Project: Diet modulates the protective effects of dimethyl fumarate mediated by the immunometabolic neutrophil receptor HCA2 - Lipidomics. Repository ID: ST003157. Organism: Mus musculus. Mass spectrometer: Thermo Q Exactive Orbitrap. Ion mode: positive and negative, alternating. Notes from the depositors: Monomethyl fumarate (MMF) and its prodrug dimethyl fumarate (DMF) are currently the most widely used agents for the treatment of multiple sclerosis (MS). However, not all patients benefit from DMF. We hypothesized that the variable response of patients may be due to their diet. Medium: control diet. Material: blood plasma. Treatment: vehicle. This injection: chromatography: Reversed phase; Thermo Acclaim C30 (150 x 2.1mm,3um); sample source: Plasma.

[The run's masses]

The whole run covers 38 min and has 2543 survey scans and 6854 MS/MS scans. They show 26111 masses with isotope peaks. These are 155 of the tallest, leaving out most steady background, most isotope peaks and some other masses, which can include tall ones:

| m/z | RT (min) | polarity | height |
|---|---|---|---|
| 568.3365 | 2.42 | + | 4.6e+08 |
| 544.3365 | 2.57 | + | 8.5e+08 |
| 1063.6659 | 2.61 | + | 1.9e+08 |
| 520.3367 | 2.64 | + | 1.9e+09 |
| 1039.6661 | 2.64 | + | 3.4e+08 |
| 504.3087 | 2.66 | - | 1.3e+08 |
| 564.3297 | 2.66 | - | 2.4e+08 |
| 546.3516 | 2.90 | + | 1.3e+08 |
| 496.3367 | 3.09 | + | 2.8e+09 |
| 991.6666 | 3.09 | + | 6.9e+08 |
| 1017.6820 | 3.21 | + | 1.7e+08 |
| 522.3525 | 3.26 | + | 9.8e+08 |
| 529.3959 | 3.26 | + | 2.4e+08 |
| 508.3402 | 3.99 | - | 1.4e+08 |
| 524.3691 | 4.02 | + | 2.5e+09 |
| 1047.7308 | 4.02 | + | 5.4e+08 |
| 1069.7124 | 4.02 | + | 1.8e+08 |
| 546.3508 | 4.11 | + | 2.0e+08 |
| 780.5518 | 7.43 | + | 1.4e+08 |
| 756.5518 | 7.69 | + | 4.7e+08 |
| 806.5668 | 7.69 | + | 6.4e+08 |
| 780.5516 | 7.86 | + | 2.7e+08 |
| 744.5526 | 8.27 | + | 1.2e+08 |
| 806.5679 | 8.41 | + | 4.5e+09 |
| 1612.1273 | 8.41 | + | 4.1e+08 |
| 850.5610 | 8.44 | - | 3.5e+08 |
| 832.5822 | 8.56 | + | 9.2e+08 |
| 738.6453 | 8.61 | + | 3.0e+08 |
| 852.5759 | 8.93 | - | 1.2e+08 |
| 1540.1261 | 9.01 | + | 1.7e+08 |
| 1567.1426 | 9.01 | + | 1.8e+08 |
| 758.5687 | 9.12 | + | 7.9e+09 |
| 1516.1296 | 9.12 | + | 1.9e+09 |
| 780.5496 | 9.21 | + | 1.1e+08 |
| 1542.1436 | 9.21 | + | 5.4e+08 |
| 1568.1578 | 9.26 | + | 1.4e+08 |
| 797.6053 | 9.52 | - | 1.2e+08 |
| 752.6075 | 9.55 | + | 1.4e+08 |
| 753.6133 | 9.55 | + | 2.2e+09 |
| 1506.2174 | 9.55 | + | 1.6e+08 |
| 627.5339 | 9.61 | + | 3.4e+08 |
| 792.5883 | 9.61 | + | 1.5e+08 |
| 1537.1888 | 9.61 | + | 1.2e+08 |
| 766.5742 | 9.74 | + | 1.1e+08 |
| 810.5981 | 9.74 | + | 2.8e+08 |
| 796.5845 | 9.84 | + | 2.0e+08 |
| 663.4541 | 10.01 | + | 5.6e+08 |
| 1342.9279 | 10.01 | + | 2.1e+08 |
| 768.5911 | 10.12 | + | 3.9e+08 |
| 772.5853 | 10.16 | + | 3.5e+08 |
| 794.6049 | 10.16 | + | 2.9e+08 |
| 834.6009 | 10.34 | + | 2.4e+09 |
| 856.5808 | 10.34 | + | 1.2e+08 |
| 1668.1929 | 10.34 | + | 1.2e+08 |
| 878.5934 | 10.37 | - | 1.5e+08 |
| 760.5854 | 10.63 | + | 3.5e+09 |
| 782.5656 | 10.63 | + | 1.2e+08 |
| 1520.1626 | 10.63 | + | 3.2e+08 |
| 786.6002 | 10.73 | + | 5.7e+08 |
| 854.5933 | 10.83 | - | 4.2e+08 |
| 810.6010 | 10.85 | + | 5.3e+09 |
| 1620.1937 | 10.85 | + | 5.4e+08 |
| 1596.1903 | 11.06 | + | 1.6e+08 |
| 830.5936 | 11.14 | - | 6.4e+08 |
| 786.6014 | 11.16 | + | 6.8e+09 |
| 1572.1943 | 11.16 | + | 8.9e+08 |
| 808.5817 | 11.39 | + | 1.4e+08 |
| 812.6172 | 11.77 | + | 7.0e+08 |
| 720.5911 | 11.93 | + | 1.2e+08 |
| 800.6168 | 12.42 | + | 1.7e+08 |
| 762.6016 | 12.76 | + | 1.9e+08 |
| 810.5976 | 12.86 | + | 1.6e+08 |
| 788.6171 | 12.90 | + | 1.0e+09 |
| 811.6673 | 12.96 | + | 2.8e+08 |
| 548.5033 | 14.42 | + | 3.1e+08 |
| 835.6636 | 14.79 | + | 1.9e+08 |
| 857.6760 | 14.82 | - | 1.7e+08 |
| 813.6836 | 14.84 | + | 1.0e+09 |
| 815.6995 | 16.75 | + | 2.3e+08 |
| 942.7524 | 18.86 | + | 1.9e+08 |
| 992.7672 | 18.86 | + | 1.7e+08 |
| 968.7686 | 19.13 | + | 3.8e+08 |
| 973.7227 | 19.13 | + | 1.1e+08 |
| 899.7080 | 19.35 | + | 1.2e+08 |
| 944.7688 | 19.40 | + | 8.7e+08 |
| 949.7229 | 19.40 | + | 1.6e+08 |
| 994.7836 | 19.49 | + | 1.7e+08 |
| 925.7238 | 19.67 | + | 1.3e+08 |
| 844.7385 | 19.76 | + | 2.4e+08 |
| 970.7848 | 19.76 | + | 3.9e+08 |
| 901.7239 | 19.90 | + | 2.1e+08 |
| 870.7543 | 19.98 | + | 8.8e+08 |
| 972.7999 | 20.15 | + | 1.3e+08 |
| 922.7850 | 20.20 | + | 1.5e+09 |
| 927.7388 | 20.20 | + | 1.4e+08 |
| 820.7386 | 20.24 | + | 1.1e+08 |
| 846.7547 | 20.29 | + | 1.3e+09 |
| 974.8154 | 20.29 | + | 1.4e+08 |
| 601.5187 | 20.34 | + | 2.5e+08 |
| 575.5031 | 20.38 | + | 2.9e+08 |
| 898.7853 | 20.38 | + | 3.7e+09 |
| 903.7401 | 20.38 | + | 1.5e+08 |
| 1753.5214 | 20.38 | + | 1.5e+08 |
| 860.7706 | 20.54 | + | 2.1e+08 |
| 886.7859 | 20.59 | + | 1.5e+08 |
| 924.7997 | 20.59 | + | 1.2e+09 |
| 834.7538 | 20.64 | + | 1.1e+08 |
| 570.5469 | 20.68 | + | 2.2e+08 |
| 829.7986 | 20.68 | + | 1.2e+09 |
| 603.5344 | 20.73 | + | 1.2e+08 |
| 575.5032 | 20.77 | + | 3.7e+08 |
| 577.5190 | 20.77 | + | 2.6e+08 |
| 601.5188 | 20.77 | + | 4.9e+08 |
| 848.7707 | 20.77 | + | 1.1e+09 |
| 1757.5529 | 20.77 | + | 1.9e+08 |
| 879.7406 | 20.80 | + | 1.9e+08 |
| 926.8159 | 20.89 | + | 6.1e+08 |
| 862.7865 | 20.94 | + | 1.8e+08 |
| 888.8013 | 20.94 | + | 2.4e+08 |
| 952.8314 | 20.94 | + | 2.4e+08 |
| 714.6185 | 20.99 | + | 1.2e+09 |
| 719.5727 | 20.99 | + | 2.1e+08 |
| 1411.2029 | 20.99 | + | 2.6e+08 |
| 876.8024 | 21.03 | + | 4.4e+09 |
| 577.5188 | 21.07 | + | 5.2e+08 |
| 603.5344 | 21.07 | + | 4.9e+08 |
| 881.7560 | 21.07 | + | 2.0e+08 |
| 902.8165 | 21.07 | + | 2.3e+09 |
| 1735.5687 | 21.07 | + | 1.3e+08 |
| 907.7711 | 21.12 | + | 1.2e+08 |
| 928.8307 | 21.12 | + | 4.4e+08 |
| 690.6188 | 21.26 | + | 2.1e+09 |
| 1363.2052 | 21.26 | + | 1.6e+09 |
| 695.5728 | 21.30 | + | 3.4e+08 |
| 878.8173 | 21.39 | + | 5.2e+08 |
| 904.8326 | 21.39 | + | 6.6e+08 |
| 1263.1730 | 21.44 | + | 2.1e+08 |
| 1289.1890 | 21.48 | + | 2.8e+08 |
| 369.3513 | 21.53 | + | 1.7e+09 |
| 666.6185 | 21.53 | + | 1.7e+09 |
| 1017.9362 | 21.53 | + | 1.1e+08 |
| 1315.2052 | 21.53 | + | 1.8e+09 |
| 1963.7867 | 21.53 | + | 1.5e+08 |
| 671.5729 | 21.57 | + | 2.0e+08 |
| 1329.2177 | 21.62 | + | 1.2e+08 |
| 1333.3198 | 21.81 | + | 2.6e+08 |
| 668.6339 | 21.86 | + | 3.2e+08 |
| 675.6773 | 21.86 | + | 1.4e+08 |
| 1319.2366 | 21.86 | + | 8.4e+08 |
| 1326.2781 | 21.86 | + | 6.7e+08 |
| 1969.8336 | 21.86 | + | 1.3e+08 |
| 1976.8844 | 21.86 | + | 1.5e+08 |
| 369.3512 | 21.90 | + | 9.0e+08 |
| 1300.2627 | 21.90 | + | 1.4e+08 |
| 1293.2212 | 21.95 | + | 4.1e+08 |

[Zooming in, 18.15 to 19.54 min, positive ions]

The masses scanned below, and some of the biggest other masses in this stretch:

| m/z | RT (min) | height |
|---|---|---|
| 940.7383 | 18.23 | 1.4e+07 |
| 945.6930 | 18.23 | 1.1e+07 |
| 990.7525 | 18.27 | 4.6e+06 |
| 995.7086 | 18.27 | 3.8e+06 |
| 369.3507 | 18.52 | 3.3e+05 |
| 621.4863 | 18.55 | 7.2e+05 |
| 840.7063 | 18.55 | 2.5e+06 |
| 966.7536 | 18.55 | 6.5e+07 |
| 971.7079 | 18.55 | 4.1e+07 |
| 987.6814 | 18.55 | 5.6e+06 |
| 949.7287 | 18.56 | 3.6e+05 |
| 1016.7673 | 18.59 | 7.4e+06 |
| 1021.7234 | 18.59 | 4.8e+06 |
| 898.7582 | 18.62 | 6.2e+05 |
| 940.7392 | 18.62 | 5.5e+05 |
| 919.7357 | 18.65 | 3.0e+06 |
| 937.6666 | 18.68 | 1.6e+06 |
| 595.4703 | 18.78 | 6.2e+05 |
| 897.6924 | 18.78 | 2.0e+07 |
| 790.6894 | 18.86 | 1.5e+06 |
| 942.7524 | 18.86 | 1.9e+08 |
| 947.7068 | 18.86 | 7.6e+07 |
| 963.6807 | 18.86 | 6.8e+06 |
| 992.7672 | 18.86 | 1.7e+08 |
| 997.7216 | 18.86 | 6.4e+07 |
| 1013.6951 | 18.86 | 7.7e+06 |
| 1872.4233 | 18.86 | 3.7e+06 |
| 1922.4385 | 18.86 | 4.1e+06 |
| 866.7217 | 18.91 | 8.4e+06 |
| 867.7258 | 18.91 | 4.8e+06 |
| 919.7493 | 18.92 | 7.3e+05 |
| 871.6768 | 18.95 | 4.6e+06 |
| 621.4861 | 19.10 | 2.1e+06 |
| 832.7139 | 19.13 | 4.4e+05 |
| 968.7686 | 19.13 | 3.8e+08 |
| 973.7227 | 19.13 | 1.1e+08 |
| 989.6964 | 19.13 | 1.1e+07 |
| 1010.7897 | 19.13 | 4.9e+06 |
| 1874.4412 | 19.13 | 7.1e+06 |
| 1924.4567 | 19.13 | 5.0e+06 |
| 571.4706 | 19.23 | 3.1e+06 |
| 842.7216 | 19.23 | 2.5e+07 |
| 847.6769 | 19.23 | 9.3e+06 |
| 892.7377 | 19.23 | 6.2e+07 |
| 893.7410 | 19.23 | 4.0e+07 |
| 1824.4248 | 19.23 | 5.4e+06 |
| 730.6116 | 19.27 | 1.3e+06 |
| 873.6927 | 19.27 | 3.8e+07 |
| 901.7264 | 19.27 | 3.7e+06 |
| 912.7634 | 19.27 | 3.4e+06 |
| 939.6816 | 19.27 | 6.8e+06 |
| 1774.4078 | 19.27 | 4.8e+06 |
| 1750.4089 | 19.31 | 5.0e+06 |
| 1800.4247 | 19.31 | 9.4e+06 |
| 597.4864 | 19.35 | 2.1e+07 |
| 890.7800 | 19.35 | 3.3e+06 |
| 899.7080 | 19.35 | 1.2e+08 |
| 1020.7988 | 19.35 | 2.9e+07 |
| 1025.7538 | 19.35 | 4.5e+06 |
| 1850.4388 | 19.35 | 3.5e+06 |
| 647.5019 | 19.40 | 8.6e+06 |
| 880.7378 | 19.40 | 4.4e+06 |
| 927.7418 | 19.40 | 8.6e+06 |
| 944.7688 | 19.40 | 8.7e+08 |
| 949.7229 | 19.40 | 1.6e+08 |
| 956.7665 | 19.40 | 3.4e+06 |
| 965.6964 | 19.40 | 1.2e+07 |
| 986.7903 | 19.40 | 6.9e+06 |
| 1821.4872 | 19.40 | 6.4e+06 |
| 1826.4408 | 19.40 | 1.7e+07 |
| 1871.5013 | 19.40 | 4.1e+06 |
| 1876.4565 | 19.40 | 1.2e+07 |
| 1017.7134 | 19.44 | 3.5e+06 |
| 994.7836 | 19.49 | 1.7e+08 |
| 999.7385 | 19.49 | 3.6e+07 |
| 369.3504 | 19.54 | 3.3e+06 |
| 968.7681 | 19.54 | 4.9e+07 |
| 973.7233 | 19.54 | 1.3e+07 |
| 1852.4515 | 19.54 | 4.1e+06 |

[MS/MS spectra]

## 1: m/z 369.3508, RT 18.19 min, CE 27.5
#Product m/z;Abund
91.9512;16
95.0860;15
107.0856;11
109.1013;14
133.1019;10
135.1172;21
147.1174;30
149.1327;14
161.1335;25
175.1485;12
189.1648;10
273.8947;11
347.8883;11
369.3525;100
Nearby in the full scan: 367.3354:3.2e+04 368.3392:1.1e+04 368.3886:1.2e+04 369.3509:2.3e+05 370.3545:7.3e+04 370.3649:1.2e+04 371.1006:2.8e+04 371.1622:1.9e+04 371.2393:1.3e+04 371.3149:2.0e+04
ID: Ion formula probably C27H45+. (p = 0.90). Class: Steroids and steroid derivatives.
Structure candidates, most likely first: 5-beta-cholestan-3-beta,6-beta-diol, CC(C)CCCC(C)C1CCC2C3CC(O)C4CC(O)CCC4(C)C3CCC12C as [M+H-2H2O]+ (13%); Cholesterol, CC(C)CCCC(C)C1CCC2C3CC=C4CC(O)CCC4(C)C3CCC12C as [M+H-H2O]+ (12%); 5beta-cholestane-3alpha,7alpha-diol, CC(C)CCCC(C)C1CCC2C3C(O)CC4CC(O)CCC4(C)C3CCC12C as [M+H-2H2O]+ (8%); CCCCCCC(C)C1CCC2C3CC=C4CC(O)CCC4(C)C3CCC12C as [M+H-H2O]+ (7%); CC(C)=CCCC(C)C1CCC2C3CC=C4CCCCC4(C)C3CCC12C as [M+H]+ (6%); other (54%)
Peaks: 95.0860: C7H11+; 107.0856: C8H11+; 109.1013: C8H13+; 133.1019: C10H13+; 135.1172: C10H15+; 147.1174: C11H15+; 149.1327: C11H17+; 161.1335: C12H17+; 175.1485: C13H19+; 189.1648: C14H21+; 369.3525: precursor

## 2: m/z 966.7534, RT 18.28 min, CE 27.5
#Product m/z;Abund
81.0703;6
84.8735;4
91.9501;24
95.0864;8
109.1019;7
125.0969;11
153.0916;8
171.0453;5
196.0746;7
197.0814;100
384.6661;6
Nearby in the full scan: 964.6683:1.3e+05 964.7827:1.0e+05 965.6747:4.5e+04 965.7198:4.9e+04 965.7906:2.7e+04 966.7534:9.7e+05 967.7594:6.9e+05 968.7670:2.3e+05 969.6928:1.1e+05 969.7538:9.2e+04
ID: C63H100NO6+; most likely C63H96O6 as [M+NH4]+. No structure assigned. A better scan would help confirm this. (p = 0.91).
Peaks: 81.0703: C6H9+; 95.0864: C7H11+; 109.1019: C8H13+; 125.0969: C8H13O+; 153.0916: C9H13O2+; 171.0453: C11H7O2+; 197.0814: C10H13O4+

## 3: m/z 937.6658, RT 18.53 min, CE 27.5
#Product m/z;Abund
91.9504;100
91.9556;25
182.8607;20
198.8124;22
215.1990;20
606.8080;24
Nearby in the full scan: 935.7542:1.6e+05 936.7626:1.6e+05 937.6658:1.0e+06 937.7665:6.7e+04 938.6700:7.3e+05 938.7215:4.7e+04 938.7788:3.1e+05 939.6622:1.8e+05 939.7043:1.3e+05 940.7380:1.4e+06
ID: Ion formula probably C59H94KO6+. Another ion of the same compound would help confirm this. Much of the strong signal is not assigned to this ion.

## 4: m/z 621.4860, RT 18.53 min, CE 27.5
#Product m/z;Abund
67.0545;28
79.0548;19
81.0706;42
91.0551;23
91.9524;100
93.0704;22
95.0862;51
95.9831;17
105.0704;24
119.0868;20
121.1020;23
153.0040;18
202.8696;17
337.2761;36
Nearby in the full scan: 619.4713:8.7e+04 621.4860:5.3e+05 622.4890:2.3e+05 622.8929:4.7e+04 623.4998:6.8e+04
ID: By mass alone: 121.1020 C9H13+, 119.0868 C9H11+, 105.0704 C8H9+, 95.0862 C7H11+, 93.0704 C7H9+, 91.0551 C7H7+, 81.0706 C6H9+, 79.0548 C6H7+, 67.0545 C5H7+.

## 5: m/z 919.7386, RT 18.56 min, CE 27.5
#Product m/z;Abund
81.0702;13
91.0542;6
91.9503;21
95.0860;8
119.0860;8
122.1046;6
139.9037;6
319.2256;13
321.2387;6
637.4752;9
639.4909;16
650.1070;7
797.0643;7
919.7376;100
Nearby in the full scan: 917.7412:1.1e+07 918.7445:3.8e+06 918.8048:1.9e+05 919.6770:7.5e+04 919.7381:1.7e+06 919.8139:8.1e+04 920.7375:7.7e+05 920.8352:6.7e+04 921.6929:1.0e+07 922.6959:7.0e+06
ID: The ion is C57H100NaO7+. A better scan would help confirm this.

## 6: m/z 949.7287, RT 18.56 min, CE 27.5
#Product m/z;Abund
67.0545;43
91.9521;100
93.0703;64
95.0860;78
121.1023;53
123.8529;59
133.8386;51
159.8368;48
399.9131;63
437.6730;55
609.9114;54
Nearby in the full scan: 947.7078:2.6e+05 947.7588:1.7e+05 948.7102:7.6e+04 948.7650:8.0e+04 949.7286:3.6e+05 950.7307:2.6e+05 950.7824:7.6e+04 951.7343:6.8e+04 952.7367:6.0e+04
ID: Ion formula probably C63H97O6+. Another ion of the same compound would help confirm this. Much of the strong signal is not assigned to this ion.

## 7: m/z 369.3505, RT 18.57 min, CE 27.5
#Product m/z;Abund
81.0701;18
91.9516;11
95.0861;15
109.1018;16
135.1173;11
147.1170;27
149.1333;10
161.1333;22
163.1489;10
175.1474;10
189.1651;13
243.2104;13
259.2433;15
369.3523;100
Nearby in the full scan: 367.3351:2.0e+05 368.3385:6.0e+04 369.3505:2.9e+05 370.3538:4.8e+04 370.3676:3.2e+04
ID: The ion is C27H45+. (p = 1.00).
Structure candidates, most likely first: Cholestan-3-One, CC(C)CCCC(C)C1CCC2C3CCC4CC(=O)CCC4(C)C3CCC12C as [M+H-H2O]+ (14%); 5-beta-cholestan-3-beta,6-beta-diol, CC(C)CCCC(C)C1CCC2C3CC(O)C4CC(O)CCC4(C)C3CCC12C as [M+H-2H2O]+ (5%); CC(C)CCCC(C)C1CCC2C3CCC4CC(O)CC(O)C4(C)C3CCC12C as [M+H-2H2O]+ (5%); 5alpha-Hydroxycholesterol, CC(C)CCCC(C)C1CCC2C3CCC4(O)CC(O)CCC4(C)C3CCC12C as [M+H-2H2O]+ (3%); 5beta-cholestane-3alpha,7alpha-diol, CC(C)CCCC(C)C1CCC2C3C(O)CC4CC(O)CCC4(C)C3CCC12C as [M+H-2H2O]+ (3%); other (70%)
Peaks: 81.0701: C6H9+; 95.0861: C7H11+; 109.1018: C8H13+; 135.1173: C10H15+; 147.1170: C11H15+; 149.1333: C11H17+; 161.1333: C12H17+; 163.1489: C12H19+; 175.1474: C13H19+; 189.1651: C14H21+; 243.2104: C18H27+; 259.2433: C19H31+; 369.3523: precursor

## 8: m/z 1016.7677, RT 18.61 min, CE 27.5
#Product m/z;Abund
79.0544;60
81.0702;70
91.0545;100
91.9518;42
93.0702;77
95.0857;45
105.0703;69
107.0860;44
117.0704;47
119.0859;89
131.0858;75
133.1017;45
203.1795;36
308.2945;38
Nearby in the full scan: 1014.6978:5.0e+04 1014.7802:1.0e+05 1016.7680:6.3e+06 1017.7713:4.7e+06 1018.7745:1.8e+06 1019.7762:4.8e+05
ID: The ion is C67H102NO6+. (p = 0.98). Class: Glycerolipids.
Peaks: 79.0544: C6H7+; 81.0702: C6H9+; 91.0545: C7H7+; 93.0702: C7H9+; 95.0857: C7H11+; 105.0703: C8H9+; 107.0860: C8H11+; 117.0704: C9H9+; 119.0859: C9H11+; 131.0858: C10H11+; 133.1017: C10H13+; 203.1795: C15H23+; 308.2945: C20H38NO+

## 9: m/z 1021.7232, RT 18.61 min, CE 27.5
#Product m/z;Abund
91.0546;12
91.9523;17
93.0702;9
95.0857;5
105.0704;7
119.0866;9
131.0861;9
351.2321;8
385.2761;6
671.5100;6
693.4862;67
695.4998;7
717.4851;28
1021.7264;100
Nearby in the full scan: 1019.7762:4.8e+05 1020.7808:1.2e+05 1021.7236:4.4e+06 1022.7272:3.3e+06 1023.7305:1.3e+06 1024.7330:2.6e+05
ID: Ion formula probably C67H98NaO6+.
Peaks: 91.0546: C7H7+; 93.0702: C7H9+; 95.0857: C7H11+; 105.0704: C8H9+; 119.0866: C9H11+; 131.0861: C10H11+; 385.2761: C25H37O3+; 671.5100: C45H67O4+; 695.4998: C45H68NaO4+; 1021.7264: precursor

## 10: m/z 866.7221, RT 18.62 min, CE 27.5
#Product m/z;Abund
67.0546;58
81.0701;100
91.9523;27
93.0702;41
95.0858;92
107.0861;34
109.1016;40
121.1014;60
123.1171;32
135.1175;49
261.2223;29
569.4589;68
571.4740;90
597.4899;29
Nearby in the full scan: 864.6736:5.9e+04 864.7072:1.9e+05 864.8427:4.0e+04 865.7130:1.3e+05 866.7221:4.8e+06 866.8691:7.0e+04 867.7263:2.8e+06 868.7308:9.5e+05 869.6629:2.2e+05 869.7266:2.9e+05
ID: Level 3: TG 52:7 | C55H92O6 | [M+NH4]+.
Peaks: 67.0546: C5H7+; 81.0701: C6H9+; 93.0702: C7H9+; 95.0858: C7H11+; 107.0861: C8H11+; 109.1016: C8H13+; 121.1014: C9H13+; 123.1171: C9H15+; 135.1175: C10H15+; 261.2223: C18H29O+; 569.4589: C37H61O4+; 571.4740: C37H63O4+; 597.4899: C39H65O4+

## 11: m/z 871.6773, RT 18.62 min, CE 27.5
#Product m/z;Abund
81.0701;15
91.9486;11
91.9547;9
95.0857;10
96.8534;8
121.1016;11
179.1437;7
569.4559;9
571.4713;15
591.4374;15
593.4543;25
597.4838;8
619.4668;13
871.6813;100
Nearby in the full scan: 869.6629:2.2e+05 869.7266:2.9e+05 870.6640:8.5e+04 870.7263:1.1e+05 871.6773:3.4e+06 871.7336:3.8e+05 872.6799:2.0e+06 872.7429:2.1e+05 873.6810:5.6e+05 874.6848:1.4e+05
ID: Comes out with scan 10, and together they fit one molecule, C55H92O6, as [M+NH4]+ there and [M+Na]+ here. The ion is then C55H92NaO6+.
Peaks: 81.0701: C6H9+; 95.0857: C7H11+; 121.1016: C9H13+; 179.1437: C12H19O+; 591.4374: C37H60NaO4+; 597.4838: C37H66NaO4+; 871.6813: precursor

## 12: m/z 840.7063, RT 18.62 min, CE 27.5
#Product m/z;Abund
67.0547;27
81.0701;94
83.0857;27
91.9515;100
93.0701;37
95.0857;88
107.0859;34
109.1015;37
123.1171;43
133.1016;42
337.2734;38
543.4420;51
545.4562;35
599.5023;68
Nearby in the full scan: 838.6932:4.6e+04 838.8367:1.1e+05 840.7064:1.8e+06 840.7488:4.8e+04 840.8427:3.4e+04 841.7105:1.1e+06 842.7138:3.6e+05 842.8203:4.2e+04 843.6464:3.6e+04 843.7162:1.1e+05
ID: [M+NH4]+ of TG 50:6, C53H90O6 (rule-based lipid annotation).
Peaks: 67.0547: C5H7+; 81.0701: C6H9+; 83.0857: C6H11+; 93.0701: C7H9+; 95.0857: C7H11+; 107.0859: C8H11+; 109.1015: C8H13+; 123.1171: C9H15+; 133.1016: C10H13+; 337.2734: C21H37O3+; 543.4420: C35H59O4+; 545.4562: C35H61O4+; 599.5023: C39H67O4+

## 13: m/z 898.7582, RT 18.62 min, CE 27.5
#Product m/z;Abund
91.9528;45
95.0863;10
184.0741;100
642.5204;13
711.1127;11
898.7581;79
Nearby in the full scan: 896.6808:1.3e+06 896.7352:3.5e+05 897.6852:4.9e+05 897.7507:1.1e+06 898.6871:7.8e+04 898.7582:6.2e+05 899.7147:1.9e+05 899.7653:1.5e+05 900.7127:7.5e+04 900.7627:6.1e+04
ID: Ion formula probably C53H105NO7P+. (p = 0.53).
Peaks: 95.0863: C7H11+; 184.0741: C5H15NO4P+; 642.5204: C37H73NO5P+; 898.7581: precursor

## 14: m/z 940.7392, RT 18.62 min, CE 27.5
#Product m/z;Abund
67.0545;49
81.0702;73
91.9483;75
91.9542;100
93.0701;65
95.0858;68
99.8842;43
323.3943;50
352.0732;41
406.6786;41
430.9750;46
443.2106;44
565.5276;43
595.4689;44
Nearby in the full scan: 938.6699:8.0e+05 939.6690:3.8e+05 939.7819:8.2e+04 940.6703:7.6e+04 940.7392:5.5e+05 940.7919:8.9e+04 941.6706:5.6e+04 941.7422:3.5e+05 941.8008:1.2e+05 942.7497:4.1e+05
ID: The ion is C61H98NO6+. A better scan would help confirm this.

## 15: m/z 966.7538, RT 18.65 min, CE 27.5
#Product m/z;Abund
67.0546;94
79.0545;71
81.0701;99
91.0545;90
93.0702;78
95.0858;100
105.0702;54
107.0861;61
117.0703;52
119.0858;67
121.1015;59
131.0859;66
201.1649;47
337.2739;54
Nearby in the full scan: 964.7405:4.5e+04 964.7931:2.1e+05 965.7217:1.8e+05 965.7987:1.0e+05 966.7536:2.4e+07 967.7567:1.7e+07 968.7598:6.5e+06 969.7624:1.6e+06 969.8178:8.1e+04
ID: C63H100NO6+; most likely C63H96O6 as [M+NH4]+. No structure assigned. (p = 0.98). Class: Glycerolipids.
Peaks: 67.0546: C5H7+; 79.0545: C6H7+; 81.0701: C6H9+; 91.0545: C7H7+; 93.0702: C7H9+; 95.0858: C7H11+; 105.0702: C8H9+; 107.0861: C8H11+; 117.0703: C9H9+; 119.0858: C9H11+; 121.1015: C9H13+; 131.0859: C10H11+; 201.1649: C15H21+; 337.2739: C21H37O3+

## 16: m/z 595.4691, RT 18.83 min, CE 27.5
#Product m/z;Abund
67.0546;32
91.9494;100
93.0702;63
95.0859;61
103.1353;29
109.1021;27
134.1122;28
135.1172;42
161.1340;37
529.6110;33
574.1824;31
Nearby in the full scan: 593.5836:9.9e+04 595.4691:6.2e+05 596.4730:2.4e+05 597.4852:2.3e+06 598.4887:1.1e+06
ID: The ion is C39H63O4+. A better scan would help confirm this. (p = 0.96).
Peaks: 67.0546: C5H7+; 93.0702: C7H9+; 95.0859: C7H11+; 109.1021: C8H13+; 135.1172: C10H15+; 161.1340: C12H17+

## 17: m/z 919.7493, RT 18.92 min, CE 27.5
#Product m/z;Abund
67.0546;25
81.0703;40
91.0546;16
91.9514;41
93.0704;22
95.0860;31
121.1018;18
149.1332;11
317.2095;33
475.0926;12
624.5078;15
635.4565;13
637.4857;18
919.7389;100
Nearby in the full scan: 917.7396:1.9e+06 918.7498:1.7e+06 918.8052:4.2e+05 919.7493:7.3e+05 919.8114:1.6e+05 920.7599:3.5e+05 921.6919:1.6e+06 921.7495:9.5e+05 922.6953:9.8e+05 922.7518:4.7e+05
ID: By mass alone: 149.1332 C11H17+, 121.1018 C9H13+, 95.0860 C7H11+, 93.0704 C7H9+, 91.0546 C7H7+, 81.0703 C6H9+, 67.0546 C5H7+.

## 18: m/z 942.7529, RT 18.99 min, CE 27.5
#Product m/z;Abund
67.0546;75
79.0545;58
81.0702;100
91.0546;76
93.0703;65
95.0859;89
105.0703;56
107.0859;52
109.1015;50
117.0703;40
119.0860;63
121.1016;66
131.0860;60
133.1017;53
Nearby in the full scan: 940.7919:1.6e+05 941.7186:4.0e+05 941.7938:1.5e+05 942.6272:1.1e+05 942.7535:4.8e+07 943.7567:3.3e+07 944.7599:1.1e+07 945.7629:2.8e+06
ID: The ion is C61H100NO6+. (p = 1.00). Class: Glycerolipids.
Peaks: 67.0546: C5H7+; 79.0545: C6H7+; 81.0702: C6H9+; 91.0546: C7H7+; 93.0703: C7H9+; 95.0859: C7H11+; 105.0703: C8H9+; 107.0859: C8H11+; 109.1015: C8H13+; 117.0703: C9H9+; 119.0860: C9H11+; 121.1016: C9H13+; 131.0860: C10H11+; 133.1017: C10H13+

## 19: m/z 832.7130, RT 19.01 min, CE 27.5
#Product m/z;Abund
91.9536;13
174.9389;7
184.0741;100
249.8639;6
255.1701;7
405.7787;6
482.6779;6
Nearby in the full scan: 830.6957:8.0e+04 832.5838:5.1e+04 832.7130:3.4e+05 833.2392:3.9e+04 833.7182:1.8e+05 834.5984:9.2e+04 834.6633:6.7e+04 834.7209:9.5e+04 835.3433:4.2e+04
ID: Lipid: PC O-40:0 (C48H98NO7P, [M+H]+).
Peaks: 184.0741: C5H15NO4P+

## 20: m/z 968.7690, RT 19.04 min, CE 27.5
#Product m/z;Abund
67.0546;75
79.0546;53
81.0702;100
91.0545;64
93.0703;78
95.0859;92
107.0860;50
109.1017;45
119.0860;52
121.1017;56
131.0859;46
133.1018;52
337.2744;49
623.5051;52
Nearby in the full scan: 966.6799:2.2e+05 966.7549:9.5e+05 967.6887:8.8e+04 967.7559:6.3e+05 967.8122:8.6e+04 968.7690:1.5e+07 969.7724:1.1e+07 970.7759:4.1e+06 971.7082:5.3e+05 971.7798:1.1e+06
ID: Lipid: TG 60:12 (C63H98O6, [M+NH4]+).
Peaks: 67.0546: C5H7+; 79.0546: C6H7+; 81.0702: C6H9+; 91.0545: C7H7+; 93.0703: C7H9+; 95.0859: C7H11+; 107.0860: C8H11+; 109.1017: C8H13+; 119.0860: C9H11+; 121.1017: C9H13+; 131.0859: C10H11+; 133.1018: C10H13+; 337.2744: C21H37O3+; 623.5051: C41H67O4+

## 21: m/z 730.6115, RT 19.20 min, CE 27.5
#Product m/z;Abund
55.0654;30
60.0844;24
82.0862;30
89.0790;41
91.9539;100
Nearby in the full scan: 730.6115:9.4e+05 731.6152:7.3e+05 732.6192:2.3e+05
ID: Ion formula probably C42H85NO6P+. Much of the strong signal is not assigned to this ion.

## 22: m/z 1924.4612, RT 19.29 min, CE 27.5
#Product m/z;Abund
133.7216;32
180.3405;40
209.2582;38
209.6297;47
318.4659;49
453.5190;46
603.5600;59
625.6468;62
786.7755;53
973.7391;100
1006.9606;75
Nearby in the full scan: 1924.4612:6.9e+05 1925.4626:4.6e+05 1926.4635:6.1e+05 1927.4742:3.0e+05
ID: This mass peaks at the same time as that of scan 20, and the two masses fit one molecule, C63H98O6, as [M+NH4]+ there and [2M+Na]+ here. The ion is then C126H196NaO12+.

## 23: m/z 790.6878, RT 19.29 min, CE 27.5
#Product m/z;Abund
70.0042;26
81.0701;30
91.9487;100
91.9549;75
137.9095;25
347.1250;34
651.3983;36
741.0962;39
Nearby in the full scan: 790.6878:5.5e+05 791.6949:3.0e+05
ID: Ion formula probably C49H92NO6+. A better scan would help confirm this. Much of the strong signal is not assigned to this ion.

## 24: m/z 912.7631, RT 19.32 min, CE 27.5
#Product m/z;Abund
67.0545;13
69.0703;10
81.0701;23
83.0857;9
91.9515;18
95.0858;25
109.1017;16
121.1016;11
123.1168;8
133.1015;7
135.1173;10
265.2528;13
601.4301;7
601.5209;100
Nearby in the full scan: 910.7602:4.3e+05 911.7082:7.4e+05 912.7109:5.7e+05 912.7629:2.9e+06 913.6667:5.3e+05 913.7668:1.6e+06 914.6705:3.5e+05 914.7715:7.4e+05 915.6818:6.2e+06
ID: The ion is C55H103NNaO7+. Another ion of the same compound would help confirm this. (p = 0.94).
Peaks: 67.0545: C5H7+; 69.0703: C5H9+; 81.0701: C6H9+; 83.0857: C6H11+; 95.0858: C7H11+; 109.1017: C8H13+; 121.1016: C9H13+; 123.1168: C9H15+; 133.1015: C10H13+; 135.1173: C10H15+

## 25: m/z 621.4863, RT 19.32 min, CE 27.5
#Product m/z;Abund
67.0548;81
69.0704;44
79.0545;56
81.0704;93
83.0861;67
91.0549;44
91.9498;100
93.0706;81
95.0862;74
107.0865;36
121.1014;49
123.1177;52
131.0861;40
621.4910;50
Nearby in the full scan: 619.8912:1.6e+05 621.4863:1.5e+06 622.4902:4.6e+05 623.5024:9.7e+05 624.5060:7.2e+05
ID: Ion formula probably C41H65O4+. (p = 0.58).
Peaks: 67.0548: C5H7+; 69.0704: C5H9+; 79.0545: C6H7+; 81.0704: C6H9+; 83.0861: C6H11+; 91.0549: C7H7+; 93.0706: C7H9+; 95.0862: C7H11+; 107.0865: C8H11+; 121.1014: C9H13+; 123.1177: C9H15+; 131.0861: C10H11+; 621.4910: precursor

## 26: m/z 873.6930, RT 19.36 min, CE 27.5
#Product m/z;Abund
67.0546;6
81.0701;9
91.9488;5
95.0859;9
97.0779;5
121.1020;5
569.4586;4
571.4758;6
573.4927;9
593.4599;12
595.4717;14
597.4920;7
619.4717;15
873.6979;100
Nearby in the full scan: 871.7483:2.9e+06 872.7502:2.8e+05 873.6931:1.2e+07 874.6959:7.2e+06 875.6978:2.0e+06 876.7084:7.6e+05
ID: Ion formula probably C55H94NaO6+.
Peaks: 67.0546: C5H7+; 81.0701: C6H9+; 95.0859: C7H11+; 121.1020: C9H13+; 573.4927: C37H65O4+; 597.4920: C39H65O4+; 873.6979: precursor

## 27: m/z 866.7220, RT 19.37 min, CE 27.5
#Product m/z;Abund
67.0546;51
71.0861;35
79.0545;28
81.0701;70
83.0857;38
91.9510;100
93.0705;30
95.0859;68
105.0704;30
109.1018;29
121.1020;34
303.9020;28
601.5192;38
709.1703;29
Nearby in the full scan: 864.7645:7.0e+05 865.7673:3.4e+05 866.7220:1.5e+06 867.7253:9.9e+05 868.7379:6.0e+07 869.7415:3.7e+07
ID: Ion formula probably C55H96NO6+. (p = 0.75). Class: Glycerolipids.
Peaks: 67.0546: C5H7+; 71.0861: C5H11+; 79.0545: C6H7+; 81.0701: C6H9+; 83.0857: C6H11+; 93.0705: C7H9+; 95.0859: C7H11+; 105.0704: C8H9+; 109.1018: C8H13+; 121.1020: C9H13+; 601.5192: C39H69O4+

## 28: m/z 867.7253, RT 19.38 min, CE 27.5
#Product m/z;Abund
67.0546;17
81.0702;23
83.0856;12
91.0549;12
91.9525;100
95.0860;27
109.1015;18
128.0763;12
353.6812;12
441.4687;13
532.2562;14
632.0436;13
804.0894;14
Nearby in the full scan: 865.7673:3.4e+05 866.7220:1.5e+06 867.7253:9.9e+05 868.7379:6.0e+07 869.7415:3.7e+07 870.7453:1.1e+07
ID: Ion formula probably C55H96NO6+. What was isolated is the M+1 isotope of that ion.

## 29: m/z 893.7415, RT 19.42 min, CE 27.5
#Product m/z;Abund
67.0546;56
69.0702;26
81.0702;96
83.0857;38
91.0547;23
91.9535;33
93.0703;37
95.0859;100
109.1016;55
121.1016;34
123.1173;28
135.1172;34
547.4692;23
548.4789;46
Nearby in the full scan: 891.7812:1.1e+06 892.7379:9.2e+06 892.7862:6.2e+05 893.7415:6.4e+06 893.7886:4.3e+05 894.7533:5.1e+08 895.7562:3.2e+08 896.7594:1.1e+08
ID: Ion formula probably C57H98NO6+.

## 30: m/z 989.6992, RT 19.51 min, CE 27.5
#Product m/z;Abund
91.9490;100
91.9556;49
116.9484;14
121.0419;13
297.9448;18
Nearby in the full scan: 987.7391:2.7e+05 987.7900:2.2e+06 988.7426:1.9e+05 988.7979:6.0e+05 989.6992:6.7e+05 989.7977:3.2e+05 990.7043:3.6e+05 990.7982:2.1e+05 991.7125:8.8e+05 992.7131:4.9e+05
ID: This mass peaks at the same time as that of scan 20, and the two masses fit one molecule, C63H98O6, as [M+NH4]+ there and [M+K]+ here. That would make the ion C63H98KO6+.

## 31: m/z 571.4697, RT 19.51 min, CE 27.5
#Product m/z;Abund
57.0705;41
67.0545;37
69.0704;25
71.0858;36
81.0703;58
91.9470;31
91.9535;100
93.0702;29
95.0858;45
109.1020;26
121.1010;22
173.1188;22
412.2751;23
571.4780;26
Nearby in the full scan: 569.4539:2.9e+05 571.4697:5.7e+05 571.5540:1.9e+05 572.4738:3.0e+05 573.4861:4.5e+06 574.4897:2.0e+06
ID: The ion is C35H64NaO4+. Another ion of the same compound would help confirm this. (p = 0.98).
Peaks: 57.0705: C4H9+; 67.0545: C5H7+; 69.0704: C5H9+; 71.0858: C5H11+; 81.0703: C6H9+; 93.0702: C7H9+; 95.0858: C7H11+; 109.1020: C8H13+; 121.1010: C9H13+; 173.1188: C9H17O3+; 571.4780: precursor

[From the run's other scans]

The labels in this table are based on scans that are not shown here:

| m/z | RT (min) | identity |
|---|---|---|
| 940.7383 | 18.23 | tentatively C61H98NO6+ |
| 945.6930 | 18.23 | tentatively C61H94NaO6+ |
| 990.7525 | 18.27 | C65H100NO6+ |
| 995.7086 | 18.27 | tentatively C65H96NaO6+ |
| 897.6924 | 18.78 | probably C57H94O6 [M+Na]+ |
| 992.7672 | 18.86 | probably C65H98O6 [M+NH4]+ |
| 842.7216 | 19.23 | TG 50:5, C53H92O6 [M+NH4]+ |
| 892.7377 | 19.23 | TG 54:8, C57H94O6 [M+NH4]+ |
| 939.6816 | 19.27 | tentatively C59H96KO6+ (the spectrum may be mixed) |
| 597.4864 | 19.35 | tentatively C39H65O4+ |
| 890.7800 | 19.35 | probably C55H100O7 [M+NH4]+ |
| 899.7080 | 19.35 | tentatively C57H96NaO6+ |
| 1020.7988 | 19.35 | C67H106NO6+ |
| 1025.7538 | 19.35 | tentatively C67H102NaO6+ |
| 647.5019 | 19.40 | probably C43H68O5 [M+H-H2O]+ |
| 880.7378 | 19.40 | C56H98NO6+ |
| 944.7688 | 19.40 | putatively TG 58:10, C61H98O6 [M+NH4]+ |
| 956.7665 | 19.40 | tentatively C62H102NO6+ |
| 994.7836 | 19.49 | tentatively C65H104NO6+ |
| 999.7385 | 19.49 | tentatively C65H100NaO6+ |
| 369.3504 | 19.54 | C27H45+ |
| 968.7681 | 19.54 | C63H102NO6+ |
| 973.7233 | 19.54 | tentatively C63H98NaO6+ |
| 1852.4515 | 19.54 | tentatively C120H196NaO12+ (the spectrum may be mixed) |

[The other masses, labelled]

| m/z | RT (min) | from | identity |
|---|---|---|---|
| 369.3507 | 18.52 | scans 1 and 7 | tentatively C27H45+ |
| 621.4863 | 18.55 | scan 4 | unknown |
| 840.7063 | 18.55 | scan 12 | TG 50:6, C53H90O6 [M+NH4]+ |
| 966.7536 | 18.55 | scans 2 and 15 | probably C63H96O6 [M+NH4]+ |
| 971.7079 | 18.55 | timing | probably [M+Na]+ of the molecule that gives 966.7536 (C63H96O6) |
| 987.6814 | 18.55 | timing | probably [M+K]+ of the molecule that gives 966.7536 (C63H96O6) |
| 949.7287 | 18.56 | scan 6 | tentatively C63H97O6+ (the spectrum may be mixed) |
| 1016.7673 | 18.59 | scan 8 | C67H102NO6+ |
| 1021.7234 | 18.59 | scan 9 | tentatively C67H98NaO6+ |
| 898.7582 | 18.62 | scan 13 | tentatively C53H105NO7P+ |
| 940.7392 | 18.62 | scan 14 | probably C61H98NO6+ |
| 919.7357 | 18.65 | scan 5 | probably C57H100NaO7+ |
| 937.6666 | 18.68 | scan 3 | tentatively C59H94KO6+ (the spectrum may be mixed) |
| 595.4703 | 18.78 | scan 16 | probably C39H63O4+ |
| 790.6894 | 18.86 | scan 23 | tentatively C49H92NO6+ (the spectrum may be mixed) |
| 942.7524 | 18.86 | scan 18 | C61H100NO6+, which with 947.7068, 963.6807 and 1872.4233 fits [M+NH4]+ of C61H96O6 |
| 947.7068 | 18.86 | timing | probably [M+Na]+ of the molecule that gives 942.7524 (C61H96O6) |
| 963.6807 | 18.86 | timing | probably [M+K]+ of the molecule that gives 942.7524 (C61H96O6) |
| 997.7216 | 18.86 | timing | probably [M+Na]+ of the molecule that gives 992.7672 (C65H98O6) |
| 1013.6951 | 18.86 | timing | probably [M+K]+ of the molecule that gives 992.7672 (C65H98O6) |
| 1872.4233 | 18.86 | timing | probably [2M+Na]+ of the molecule that gives 942.7524 (C61H96O6) |
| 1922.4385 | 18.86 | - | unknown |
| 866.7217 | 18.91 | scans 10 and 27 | TG 52:7, C55H92O6 [M+NH4]+ |
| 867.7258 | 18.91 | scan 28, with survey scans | probably an isotope peak of 866.7217 |
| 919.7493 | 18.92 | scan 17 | unknown |
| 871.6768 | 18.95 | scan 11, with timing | probably [M+Na]+ of the molecule that gives 866.7217 (TG 52:7) |
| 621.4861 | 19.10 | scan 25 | tentatively C41H65O4+ |
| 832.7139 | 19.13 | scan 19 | PC O-40:0, C48H98NO7P [M+H]+ |
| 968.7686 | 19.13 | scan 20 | TG 60:12, C63H98O6 [M+NH4]+ |
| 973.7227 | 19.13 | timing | probably [M+Na]+ of the molecule that gives 968.7686 (TG 60:12) |
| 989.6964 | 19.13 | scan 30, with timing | probably [M+K]+ of the molecule that gives 968.7686 (TG 60:12) |
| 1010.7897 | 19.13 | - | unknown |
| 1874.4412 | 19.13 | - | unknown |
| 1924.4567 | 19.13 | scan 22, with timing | probably [2M+Na]+ of the molecule that gives 968.7686 (TG 60:12) |
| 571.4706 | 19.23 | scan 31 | probably C35H64NaO4+ |
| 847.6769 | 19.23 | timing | probably [M+Na]+ of the molecule that gives 842.7216 (TG 50:5) |
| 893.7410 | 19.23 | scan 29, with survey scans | probably an isotope peak of 892.7377 |
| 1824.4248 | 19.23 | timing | probably [2M+Na]+ of the molecule that gives 939.6816 (tentatively C59H96O6) |
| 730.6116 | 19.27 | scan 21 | tentatively C42H85NO6P+ (the spectrum may be mixed) |
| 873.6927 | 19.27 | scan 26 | tentatively C55H94NaO6+ |
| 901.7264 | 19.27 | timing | probably [M+H]+ of the molecule that gives 939.6816 (tentatively C59H96O6) |
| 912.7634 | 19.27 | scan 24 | probably C55H103NNaO7+ |
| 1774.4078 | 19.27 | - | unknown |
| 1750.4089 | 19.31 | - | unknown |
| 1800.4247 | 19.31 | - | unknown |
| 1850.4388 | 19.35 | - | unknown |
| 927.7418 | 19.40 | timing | probably [M+H]+ of the molecule that gives 944.7688 (putatively TG 58:10) |
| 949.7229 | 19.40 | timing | probably [M+Na]+ of the molecule that gives 944.7688 (putatively TG 58:10) |
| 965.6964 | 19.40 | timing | probably [M+K]+ of the molecule that gives 944.7688 (putatively TG 58:10) |
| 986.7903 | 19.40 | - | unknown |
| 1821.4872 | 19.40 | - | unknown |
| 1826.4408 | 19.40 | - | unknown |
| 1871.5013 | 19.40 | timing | probably [2M+NH4]+ of the molecule that gives 944.7688 (putatively TG 58:10) |
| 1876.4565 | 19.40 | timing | probably [2M+Na]+ of the molecule that gives 944.7688 (putatively TG 58:10) |
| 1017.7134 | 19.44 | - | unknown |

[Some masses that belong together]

- At 18.55 min, 3 masses probably come from one molecule, C63H96O6: 966.7536 [M+NH4]+, 971.7079 [M+Na]+ and 987.6814 [M+K]+.
- At 18.86 min, 3 masses probably come from one molecule, C65H98O6: 992.7672 [M+NH4]+, 997.7216 [M+Na]+ and 1013.6951 [M+K]+.
- At 18.86 min, 4 masses probably come from one molecule, C61H96O6: 942.7524 [M+NH4]+, 947.7068 [M+Na]+, 963.6807 [M+K]+ and 1872.4233 [2M+Na]+.
- At 18.91 min, 2 masses probably come from one molecule, TG 52:7 (C55H92O6): 866.7217 [M+NH4]+ and 871.6768 [M+Na]+.
- At 19.13 min, 4 masses probably come from one molecule, TG 60:12 (C63H98O6): 968.7686 [M+NH4]+, 973.7227 [M+Na]+, 989.6964 [M+K]+ and 1924.4567 [2M+Na]+.
- At 19.23 min, 2 masses probably come from one molecule, TG 50:5 (C53H92O6): 842.7216 [M+NH4]+ and 847.6769 [M+Na]+.
- At 19.27 min, 3 masses probably come from one molecule, C59H96O6: 939.6816 [M+K]+, 901.7264 [M+H]+ and 1824.4248 [2M+Na]+.
- At 19.40 min, 6 masses probably come from one molecule, putatively TG 58:10 (C61H98O6): 944.7688 [M+NH4]+, 927.7418 [M+H]+, 949.7229 [M+Na]+, 965.6964 [M+K]+, 1876.4565 [2M+Na]+ and 1871.5013 [2M+NH4]+.